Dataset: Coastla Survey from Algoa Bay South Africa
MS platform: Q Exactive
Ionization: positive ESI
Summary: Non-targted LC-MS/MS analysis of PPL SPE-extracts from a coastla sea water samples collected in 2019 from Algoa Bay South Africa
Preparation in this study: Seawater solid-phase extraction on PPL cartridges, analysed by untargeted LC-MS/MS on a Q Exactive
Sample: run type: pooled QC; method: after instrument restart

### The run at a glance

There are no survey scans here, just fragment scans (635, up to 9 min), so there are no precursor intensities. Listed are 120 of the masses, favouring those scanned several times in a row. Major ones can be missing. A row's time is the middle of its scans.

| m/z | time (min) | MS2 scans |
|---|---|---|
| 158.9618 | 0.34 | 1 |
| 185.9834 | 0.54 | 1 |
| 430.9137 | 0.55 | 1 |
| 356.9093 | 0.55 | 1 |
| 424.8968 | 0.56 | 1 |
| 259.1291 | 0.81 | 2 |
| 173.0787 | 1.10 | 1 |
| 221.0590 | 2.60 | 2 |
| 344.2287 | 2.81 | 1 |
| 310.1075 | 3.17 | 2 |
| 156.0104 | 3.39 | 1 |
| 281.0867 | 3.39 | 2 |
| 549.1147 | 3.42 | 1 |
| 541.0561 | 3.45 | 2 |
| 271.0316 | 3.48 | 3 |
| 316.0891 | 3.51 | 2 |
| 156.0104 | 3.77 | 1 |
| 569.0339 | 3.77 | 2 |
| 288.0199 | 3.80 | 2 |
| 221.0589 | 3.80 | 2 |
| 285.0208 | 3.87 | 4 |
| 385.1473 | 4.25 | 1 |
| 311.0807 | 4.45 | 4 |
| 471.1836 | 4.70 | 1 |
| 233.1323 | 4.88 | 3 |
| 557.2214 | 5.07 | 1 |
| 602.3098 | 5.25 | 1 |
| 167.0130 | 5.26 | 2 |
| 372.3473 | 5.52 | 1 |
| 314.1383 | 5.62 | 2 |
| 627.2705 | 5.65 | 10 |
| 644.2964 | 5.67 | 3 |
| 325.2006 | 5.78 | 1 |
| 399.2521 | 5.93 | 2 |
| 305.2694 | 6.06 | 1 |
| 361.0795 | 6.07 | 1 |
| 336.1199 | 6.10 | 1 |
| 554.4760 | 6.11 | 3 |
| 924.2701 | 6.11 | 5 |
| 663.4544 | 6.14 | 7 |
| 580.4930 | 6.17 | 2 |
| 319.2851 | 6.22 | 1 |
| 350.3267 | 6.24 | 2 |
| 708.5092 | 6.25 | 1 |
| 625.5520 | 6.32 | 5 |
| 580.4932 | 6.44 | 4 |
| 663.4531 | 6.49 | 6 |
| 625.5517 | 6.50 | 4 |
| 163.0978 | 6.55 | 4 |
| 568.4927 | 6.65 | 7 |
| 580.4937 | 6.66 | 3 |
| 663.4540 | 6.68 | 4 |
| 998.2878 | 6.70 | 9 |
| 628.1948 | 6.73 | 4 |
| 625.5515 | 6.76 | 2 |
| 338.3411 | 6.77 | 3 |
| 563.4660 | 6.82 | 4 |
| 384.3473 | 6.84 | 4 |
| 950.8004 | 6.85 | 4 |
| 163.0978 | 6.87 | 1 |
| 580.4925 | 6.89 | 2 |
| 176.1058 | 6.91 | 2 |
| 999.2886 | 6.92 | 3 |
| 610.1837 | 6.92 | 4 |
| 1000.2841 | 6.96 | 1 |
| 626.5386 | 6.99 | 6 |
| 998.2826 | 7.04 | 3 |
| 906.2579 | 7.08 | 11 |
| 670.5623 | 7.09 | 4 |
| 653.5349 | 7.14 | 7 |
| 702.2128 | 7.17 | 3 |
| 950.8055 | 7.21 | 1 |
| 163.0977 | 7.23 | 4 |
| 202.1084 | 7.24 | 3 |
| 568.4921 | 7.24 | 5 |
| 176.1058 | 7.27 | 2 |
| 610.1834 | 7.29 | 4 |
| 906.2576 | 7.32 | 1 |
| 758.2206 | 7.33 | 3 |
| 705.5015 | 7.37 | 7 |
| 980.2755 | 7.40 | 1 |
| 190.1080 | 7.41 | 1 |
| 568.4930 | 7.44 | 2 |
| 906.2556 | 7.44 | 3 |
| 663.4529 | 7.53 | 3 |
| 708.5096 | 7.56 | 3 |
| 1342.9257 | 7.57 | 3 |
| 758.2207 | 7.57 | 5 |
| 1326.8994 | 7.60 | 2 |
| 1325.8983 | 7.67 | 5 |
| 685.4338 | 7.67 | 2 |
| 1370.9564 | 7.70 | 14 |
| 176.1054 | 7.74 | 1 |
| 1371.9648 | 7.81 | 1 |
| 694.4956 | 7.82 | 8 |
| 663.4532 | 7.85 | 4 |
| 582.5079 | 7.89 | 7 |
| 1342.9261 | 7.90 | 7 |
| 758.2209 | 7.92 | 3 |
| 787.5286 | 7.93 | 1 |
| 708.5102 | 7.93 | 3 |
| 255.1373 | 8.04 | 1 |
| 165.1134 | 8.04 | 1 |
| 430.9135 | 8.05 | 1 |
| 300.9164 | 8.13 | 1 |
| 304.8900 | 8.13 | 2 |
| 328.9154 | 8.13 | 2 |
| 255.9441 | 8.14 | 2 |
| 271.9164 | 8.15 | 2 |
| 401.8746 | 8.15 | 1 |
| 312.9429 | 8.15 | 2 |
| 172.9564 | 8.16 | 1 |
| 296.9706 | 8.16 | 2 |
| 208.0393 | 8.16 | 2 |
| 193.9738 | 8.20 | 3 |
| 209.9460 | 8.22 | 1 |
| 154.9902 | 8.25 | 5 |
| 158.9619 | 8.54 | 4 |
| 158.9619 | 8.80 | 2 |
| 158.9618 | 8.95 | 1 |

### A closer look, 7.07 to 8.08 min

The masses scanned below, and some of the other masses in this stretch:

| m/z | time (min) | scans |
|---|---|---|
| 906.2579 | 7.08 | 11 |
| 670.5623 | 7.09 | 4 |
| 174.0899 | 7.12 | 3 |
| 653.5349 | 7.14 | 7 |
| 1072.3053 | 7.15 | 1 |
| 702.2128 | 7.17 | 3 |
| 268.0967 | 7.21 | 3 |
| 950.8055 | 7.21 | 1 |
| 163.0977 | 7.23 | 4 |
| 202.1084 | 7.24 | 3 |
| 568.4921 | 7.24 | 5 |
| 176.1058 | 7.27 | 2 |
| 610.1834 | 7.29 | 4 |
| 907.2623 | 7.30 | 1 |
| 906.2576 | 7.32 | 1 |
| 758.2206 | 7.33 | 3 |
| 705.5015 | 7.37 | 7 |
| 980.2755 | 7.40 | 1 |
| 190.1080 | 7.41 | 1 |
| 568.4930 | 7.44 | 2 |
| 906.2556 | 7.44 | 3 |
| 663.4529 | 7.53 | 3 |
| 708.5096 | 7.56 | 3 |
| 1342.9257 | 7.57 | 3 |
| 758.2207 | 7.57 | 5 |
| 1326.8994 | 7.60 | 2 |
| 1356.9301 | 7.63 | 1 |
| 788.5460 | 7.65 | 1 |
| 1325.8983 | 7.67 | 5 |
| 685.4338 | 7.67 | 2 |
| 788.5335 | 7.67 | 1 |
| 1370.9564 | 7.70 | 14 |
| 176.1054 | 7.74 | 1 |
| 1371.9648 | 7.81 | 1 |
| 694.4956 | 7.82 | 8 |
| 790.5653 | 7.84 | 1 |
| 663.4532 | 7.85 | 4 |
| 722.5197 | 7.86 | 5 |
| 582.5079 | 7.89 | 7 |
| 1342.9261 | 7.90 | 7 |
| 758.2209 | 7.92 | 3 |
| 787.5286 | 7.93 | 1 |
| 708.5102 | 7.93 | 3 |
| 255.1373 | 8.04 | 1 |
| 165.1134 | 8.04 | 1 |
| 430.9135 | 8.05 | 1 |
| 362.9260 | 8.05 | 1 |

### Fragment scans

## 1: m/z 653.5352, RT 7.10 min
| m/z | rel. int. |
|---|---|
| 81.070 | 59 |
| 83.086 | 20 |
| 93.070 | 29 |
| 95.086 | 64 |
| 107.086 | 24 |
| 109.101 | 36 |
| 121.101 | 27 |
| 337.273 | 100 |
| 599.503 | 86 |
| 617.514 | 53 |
Best ion formula, uncertain: C39H73O7+.
Fragment ions: 81.070 = C6H9+; 83.086 = C6H11+; 93.070 = C7H9+; 95.086 = C7H11+; 107.086 = C8H11+; 109.101 = C8H13+; 121.101 = C9H13+; 337.273 = C21H37O3+; 599.503 = C39H67O4+ loss of 3 H2O; 617.514 = C39H69O5+ loss of 2 H2O

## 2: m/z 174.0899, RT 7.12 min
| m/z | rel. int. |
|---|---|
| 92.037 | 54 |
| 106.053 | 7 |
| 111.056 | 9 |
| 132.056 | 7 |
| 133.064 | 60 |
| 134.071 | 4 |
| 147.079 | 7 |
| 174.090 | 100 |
Losses from the precursor: HCN to 147.079. No confident formula. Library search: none.

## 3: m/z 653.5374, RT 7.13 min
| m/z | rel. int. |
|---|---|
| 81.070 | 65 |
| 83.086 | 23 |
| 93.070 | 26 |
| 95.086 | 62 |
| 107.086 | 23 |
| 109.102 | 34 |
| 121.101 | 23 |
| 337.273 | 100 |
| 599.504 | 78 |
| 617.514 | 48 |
Best ion formula, uncertain: C39H73O7+.
Fragment ions: 81.070 = C6H9+; 83.086 = C6H11+; 93.070 = C7H9+; 95.086 = C7H11+; 107.086 = C8H11+; 109.102 = C8H13+; 121.101 = C9H13+; 337.273 = C21H37O3+; 599.504 = C39H67O4+ loss of 3 H2O; 617.514 = C39H69O5+ loss of 2 H2O

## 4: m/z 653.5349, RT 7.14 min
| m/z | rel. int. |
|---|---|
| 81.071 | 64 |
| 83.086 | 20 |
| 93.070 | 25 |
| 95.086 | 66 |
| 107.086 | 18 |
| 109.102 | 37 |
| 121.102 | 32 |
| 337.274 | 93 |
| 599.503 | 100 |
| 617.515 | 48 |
Best ion formula, uncertain: C39H73O7+.
Fragment ions: 81.071 = C6H9+; 83.086 = C6H11+; 93.070 = C7H9+; 95.086 = C7H11+; 107.086 = C8H11+; 109.102 = C8H13+; 121.102 = C9H13+; 337.274 = C21H37O3+; 599.503 = C39H67O4+ loss of 3 H2O; 617.515 = C39H69O5+ loss of 2 H2O

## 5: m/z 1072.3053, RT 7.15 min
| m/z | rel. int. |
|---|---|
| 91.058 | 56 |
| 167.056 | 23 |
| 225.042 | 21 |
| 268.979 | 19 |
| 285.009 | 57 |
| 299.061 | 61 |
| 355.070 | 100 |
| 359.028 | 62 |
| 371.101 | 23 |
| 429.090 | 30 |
Reads as siloxane background ion. Confidence 0.95.

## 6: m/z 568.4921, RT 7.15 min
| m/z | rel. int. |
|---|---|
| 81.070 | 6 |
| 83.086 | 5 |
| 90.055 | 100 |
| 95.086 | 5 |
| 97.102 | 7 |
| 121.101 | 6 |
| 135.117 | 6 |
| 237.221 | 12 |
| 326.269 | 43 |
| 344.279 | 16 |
Ion C34H66NO5+, likely [M+H]+ of C34H65NO5; structure open. Confidence 1.00. Likely class: Carboxylic acids and derivatives.
Fragment ions: 81.070 = C6H9+; 83.086 = C6H11+; 90.055 = C3H8NO2+; 95.086 = C7H11+; 97.102 = C7H13+; 121.101 = C9H13+; 135.117 = C10H15+; 237.221 = C16H29O+; 326.269 = C19H36NO3+; 344.279 = C19H38NO4+
Structure candidates for C34H65NO5 [M+H]+, most likely first: 0.08 COC(=O)CNC(=O)CC(CCCCCCCCCCC(C)C)OC(=O)CCCCCCCCCCCC(C)C (in silico); 0.07 CCCCCCCCCCCCCC(CC(=O)NCC(=O)OC)OC(=O)CCCCCCCCCCCC(C)C (in silico); 0.85 not listed

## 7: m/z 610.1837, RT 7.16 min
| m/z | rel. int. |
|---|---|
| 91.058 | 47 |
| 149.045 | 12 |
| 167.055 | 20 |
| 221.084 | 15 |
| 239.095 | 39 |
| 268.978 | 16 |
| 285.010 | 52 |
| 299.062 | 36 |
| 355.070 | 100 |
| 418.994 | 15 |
Reads as siloxane background ion. Confidence 0.95.

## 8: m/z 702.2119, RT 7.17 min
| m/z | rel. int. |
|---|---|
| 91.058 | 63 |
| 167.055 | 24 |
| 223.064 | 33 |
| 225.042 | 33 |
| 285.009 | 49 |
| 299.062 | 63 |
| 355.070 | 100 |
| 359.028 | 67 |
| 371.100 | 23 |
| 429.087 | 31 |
Reads as siloxane background ion. Confidence 0.95.

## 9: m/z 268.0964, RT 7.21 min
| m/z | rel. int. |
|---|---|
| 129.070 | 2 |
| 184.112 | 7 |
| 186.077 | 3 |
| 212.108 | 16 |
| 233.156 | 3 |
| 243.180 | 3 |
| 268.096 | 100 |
Best ion formula, uncertain: C16H14NO3+. Confidence 0.71. Likely class: Coumarins and derivatives.
Fragment ions: 129.070 = C10H9+; 184.112 = C13H14N+ loss of C3O3; 212.108 = C14H14NO+ loss of C2O2; 268.096 = C16H14NO3+ (precursor)

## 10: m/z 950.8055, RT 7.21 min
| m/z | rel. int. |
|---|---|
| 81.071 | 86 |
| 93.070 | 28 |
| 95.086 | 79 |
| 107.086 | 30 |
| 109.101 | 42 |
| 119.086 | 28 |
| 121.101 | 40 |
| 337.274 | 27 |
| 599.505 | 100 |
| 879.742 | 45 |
Best ion formula, uncertain: C57H108NO9+. Confidence 0.75.
Fragment ions: 81.071 = C6H9+; 93.070 = C7H9+; 95.086 = C7H11+; 107.086 = C8H11+; 109.101 = C8H13+; 119.086 = C9H11+; 121.101 = C9H13+; 337.274 = C21H37O3+; 879.742 = C57H99O6+

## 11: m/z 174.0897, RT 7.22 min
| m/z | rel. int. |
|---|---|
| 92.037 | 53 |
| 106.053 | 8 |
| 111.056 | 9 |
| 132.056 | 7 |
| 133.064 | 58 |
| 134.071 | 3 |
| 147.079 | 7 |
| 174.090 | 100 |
Losses from the precursor: HCN to 147.079. No confident formula. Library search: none.

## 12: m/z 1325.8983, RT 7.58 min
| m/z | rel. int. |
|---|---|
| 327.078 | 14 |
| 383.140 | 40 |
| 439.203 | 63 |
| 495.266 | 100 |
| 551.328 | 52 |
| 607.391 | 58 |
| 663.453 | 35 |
[2M+H]+ of C42H63O4P, probably Tris(2,4-di-tert-butylphenyl)phosphate, CC(C)(C)c1ccc(OP(=O)(Oc2ccc(C(C)(C)C)cc2C(C)(C)C)Oc2ccc(C(C)(C)C)cc2C(C)(C)C)c(C(C)(C)C)c1. Another ion of the same compound would help confirm this. Confidence 0.74.

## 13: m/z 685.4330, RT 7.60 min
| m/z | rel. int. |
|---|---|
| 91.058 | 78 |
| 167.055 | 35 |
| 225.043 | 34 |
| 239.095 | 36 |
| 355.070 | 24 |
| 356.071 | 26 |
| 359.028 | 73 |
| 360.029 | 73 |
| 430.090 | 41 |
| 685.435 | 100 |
Comes out with scan 12, and together they fit one molecule, C42H63O4P, as [2M+H]+ there and [M+Na]+ here. That would make the ion C42H63NaO4P+.

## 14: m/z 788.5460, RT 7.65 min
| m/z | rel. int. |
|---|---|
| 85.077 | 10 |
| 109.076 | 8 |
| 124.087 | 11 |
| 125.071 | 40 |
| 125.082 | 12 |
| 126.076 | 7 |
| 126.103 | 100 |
By mass alone: 109.076 C6H9N2+, 85.077 C4H9N2+. No confident formula. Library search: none.

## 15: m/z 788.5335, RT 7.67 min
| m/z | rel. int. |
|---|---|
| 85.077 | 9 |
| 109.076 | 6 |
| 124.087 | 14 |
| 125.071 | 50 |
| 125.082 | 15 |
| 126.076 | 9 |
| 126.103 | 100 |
By mass alone: 109.076 C6H9N2+, 85.077 C4H9N2+. No confident formula. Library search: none.

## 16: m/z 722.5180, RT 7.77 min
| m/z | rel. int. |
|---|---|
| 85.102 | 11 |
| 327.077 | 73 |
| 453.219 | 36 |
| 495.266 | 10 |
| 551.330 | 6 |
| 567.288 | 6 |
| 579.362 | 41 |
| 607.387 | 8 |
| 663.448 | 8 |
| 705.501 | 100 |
Best ion formula, uncertain: C45H73NO4P+. Confidence 0.51.
Fragment ions: 85.102 = C6H13+; 327.077 = C18H16O4P+; 453.219 = C27H34O4P+; 495.266 = C30H40O4P+; 551.330 = C34H48O4P+; 579.362 = C36H52O4P+; 607.387 = C38H56O4P+; 705.501 = C45H70O4P+ loss of NH3
Structure candidates for C45H69O4P [M+NH4]+, most likely first: 0.20 tris(4-nonylphenyl) phosphate, CCCCCCCCCc1ccc(OP(=O)(Oc2ccc(CCCCCCCCC)cc2)Oc2ccc(CCCCCCCCC)cc2)cc1; 0.05 tris(2-nonylphenyl) phosphate, CCCCCCCCCc1ccccc1OP(=O)(Oc1ccccc1CCCCCCCCC)Oc1ccccc1CCCCCCCCC; 0.03 (3-nonylphenyl) bis(4-nonylphenyl) phosphate, CCCCCCCCCc1ccc(OP(=O)(Oc2ccc(CCCCCCCCC)cc2)Oc2cccc(CCCCCCCCC)c2)cc1; 0.03 CC(C)CCCCCCc1ccc(OP(=O)(Oc2ccc(CCCCCCC(C)C)cc2)Oc2ccc(CCCCCCC(C)C)cc2)cc1 (in silico); 0.69 not listed

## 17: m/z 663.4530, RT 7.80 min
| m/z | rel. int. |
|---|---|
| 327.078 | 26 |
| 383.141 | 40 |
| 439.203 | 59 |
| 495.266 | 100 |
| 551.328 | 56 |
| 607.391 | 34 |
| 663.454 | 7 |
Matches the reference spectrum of Tris(2,4-di-tert-butylphenyl)phosphate. Formula C42H63O4P, ion [M+H]+, structure O(c1ccc(C(C)(C)C)cc1C(C)(C)C)P(=O)(Oc1ccc(C(C)(C)C)cc1C(C)(C)C)Oc1ccc(C(C)(C)C)cc1C(C)(C)C.
Fragment ions: 383.141 = C22H24O4P+; 439.203 = C26H32O4P+; 495.266 = C30H40O4P+; 551.328 = C34H48O4P+; 607.391 = C38H56O4P+ loss of C4H8; 663.454 = C42H64O4P+ (precursor)

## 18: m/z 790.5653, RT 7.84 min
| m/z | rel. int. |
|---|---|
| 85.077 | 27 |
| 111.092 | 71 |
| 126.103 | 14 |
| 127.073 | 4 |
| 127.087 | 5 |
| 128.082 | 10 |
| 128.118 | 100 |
By mass alone: 111.092 C6H11N2+, 85.077 C4H9N2+. No confident formula. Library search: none.

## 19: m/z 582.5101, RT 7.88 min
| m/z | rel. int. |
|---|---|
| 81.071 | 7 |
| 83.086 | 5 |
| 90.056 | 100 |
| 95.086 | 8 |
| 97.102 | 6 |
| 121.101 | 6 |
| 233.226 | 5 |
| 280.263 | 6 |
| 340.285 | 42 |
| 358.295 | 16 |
Ion C35H68NO5+, likely [M+H]+ of C35H67NO5; structure open. Confidence 0.99.
Fragment ions: 81.071 = C6H9+; 83.086 = C6H11+; 90.056 = C3H8NO2+; 95.086 = C7H11+; 97.102 = C7H13+; 121.101 = C9H13+; 233.226 = C17H29+; 280.263 = C18H34NO+; 340.285 = C20H38NO3+; 358.295 = C20H40NO4+
Structure candidates for C35H67NO5 [M+H]+, most likely first: 0.20 COC(=O)CNC(=O)CC(CCCCCCCCCCCC(C)C)OC(=O)CCCCCCCCCCCC(C)C (in silico); 0.80 not listed

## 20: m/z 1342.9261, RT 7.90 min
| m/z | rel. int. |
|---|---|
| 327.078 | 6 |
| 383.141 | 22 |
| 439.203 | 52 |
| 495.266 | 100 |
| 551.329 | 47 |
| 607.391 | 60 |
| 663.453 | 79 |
Appears at about the same time as scan 17, and together they fit one molecule, C42H63O4P, as [M+H]+ there and [2M+NH4]+ here. That would make the ion C84H130NO8P2+.

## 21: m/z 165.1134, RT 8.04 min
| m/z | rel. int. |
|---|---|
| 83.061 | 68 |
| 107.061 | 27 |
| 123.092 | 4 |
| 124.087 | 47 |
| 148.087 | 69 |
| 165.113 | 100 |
Ion formula C8H13N4+; adduct and structure open. Confidence 1.00.
Fragment ions: 83.061 = C4H7N2+ loss of C4H6N2; 107.061 = C6H7N2+ loss of C2H6N2; 123.092 = C7H11N2+ loss of CH2N2; 124.087 = C6H10N3+ loss of C2H3N; 148.087 = C8H10N3+ loss of NH3; 165.113 = C8H13N4+ (precursor)

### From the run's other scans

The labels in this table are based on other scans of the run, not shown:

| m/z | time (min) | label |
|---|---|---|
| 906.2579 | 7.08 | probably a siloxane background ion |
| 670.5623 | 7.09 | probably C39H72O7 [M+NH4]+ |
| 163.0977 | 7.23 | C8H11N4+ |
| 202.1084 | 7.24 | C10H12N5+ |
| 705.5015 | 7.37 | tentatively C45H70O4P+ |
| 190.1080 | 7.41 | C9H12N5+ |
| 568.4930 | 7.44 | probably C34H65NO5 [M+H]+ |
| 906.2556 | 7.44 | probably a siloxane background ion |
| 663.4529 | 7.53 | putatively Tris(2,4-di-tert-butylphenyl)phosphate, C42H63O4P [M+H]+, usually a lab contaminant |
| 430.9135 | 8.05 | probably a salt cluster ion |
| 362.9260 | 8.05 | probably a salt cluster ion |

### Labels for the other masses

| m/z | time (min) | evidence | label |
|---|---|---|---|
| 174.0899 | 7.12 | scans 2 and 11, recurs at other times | unknown (perhaps background, or a peak's tail) |
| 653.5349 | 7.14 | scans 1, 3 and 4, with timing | probably [M+H]+ of the molecule that gives 670.5623 (C39H72O7) |
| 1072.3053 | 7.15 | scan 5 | probably a siloxane background ion |
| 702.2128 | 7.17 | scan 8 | probably a siloxane background ion |
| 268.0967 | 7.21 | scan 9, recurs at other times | tentatively C16H14NO3+ (perhaps background, or a peak's tail) |
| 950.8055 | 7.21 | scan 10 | tentatively C57H108NO9+ |
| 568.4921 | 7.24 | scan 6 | probably C34H65NO5 [M+H]+ |
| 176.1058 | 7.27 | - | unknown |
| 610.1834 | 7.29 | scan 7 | probably a siloxane background ion |
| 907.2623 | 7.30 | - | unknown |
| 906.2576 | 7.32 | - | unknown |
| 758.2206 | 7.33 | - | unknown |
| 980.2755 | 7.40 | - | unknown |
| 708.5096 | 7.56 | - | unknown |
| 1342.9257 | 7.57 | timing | probably [2M+NH4]+ of the molecule that gives 663.4529 (putatively Tris(2,4-di-tert-butylphenyl)phosphate), usually a lab contaminant |
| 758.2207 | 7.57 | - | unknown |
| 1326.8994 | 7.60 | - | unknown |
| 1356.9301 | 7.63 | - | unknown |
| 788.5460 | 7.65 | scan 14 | unknown |
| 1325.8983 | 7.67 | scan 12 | likely Tris(2,4-di-tert-butylphenyl)phosphate, C42H63O4P [2M+H]+, usually a lab contaminant |
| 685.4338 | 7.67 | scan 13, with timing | probably [M+Na]+ of the molecule that gives 1325.8983 (likely Tris(2,4-di-tert-butylphenyl)phosphate), usually a lab contaminant |
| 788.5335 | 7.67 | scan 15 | unknown |
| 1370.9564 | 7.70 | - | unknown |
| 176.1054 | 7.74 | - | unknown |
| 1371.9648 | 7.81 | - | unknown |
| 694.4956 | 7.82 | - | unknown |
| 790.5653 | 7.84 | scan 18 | unknown |
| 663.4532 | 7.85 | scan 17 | putatively Tris(2,4-di-tert-butylphenyl)phosphate, C42H63O4P [M+H]+, usually a lab contaminant |
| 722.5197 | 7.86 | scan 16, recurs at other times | tentatively C45H73NO4P+ (perhaps background, or a peak's tail) |
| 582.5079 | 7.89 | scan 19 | probably C35H67NO5 [M+H]+ |
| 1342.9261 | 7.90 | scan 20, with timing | probably [2M+NH4]+ of the molecule that gives 663.4532 (putatively Tris(2,4-di-tert-butylphenyl)phosphate), usually a lab contaminant |
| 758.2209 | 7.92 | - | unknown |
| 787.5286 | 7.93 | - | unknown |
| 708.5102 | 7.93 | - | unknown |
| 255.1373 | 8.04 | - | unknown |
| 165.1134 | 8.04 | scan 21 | C8H13N4+ |

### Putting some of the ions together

- At 7.09 min, 2 masses probably come from one molecule, C39H72O7: 670.5623 [M+NH4]+ and 653.5349 [M+H]+.
- At 7.53 min, 2 masses probably come from one molecule, putatively Tris(2,4-di-tert-butylphenyl)phosphate (C42H63O4P), usually a lab contaminant: 663.4529 [M+H]+ and 1342.9257 [2M+NH4]+.
- At 7.67 min, 2 masses probably come from one molecule, likely Tris(2,4-di-tert-butylphenyl)phosphate (C42H63O4P), usually a lab contaminant: 1325.8983 [2M+H]+ and 685.4338 [M+Na]+.
- At 7.85 min, 2 masses probably come from one molecule, putatively Tris(2,4-di-tert-butylphenyl)phosphate (C42H63O4P), usually a lab contaminant: 663.4532 [M+H]+ and 1342.9261 [2M+NH4]+.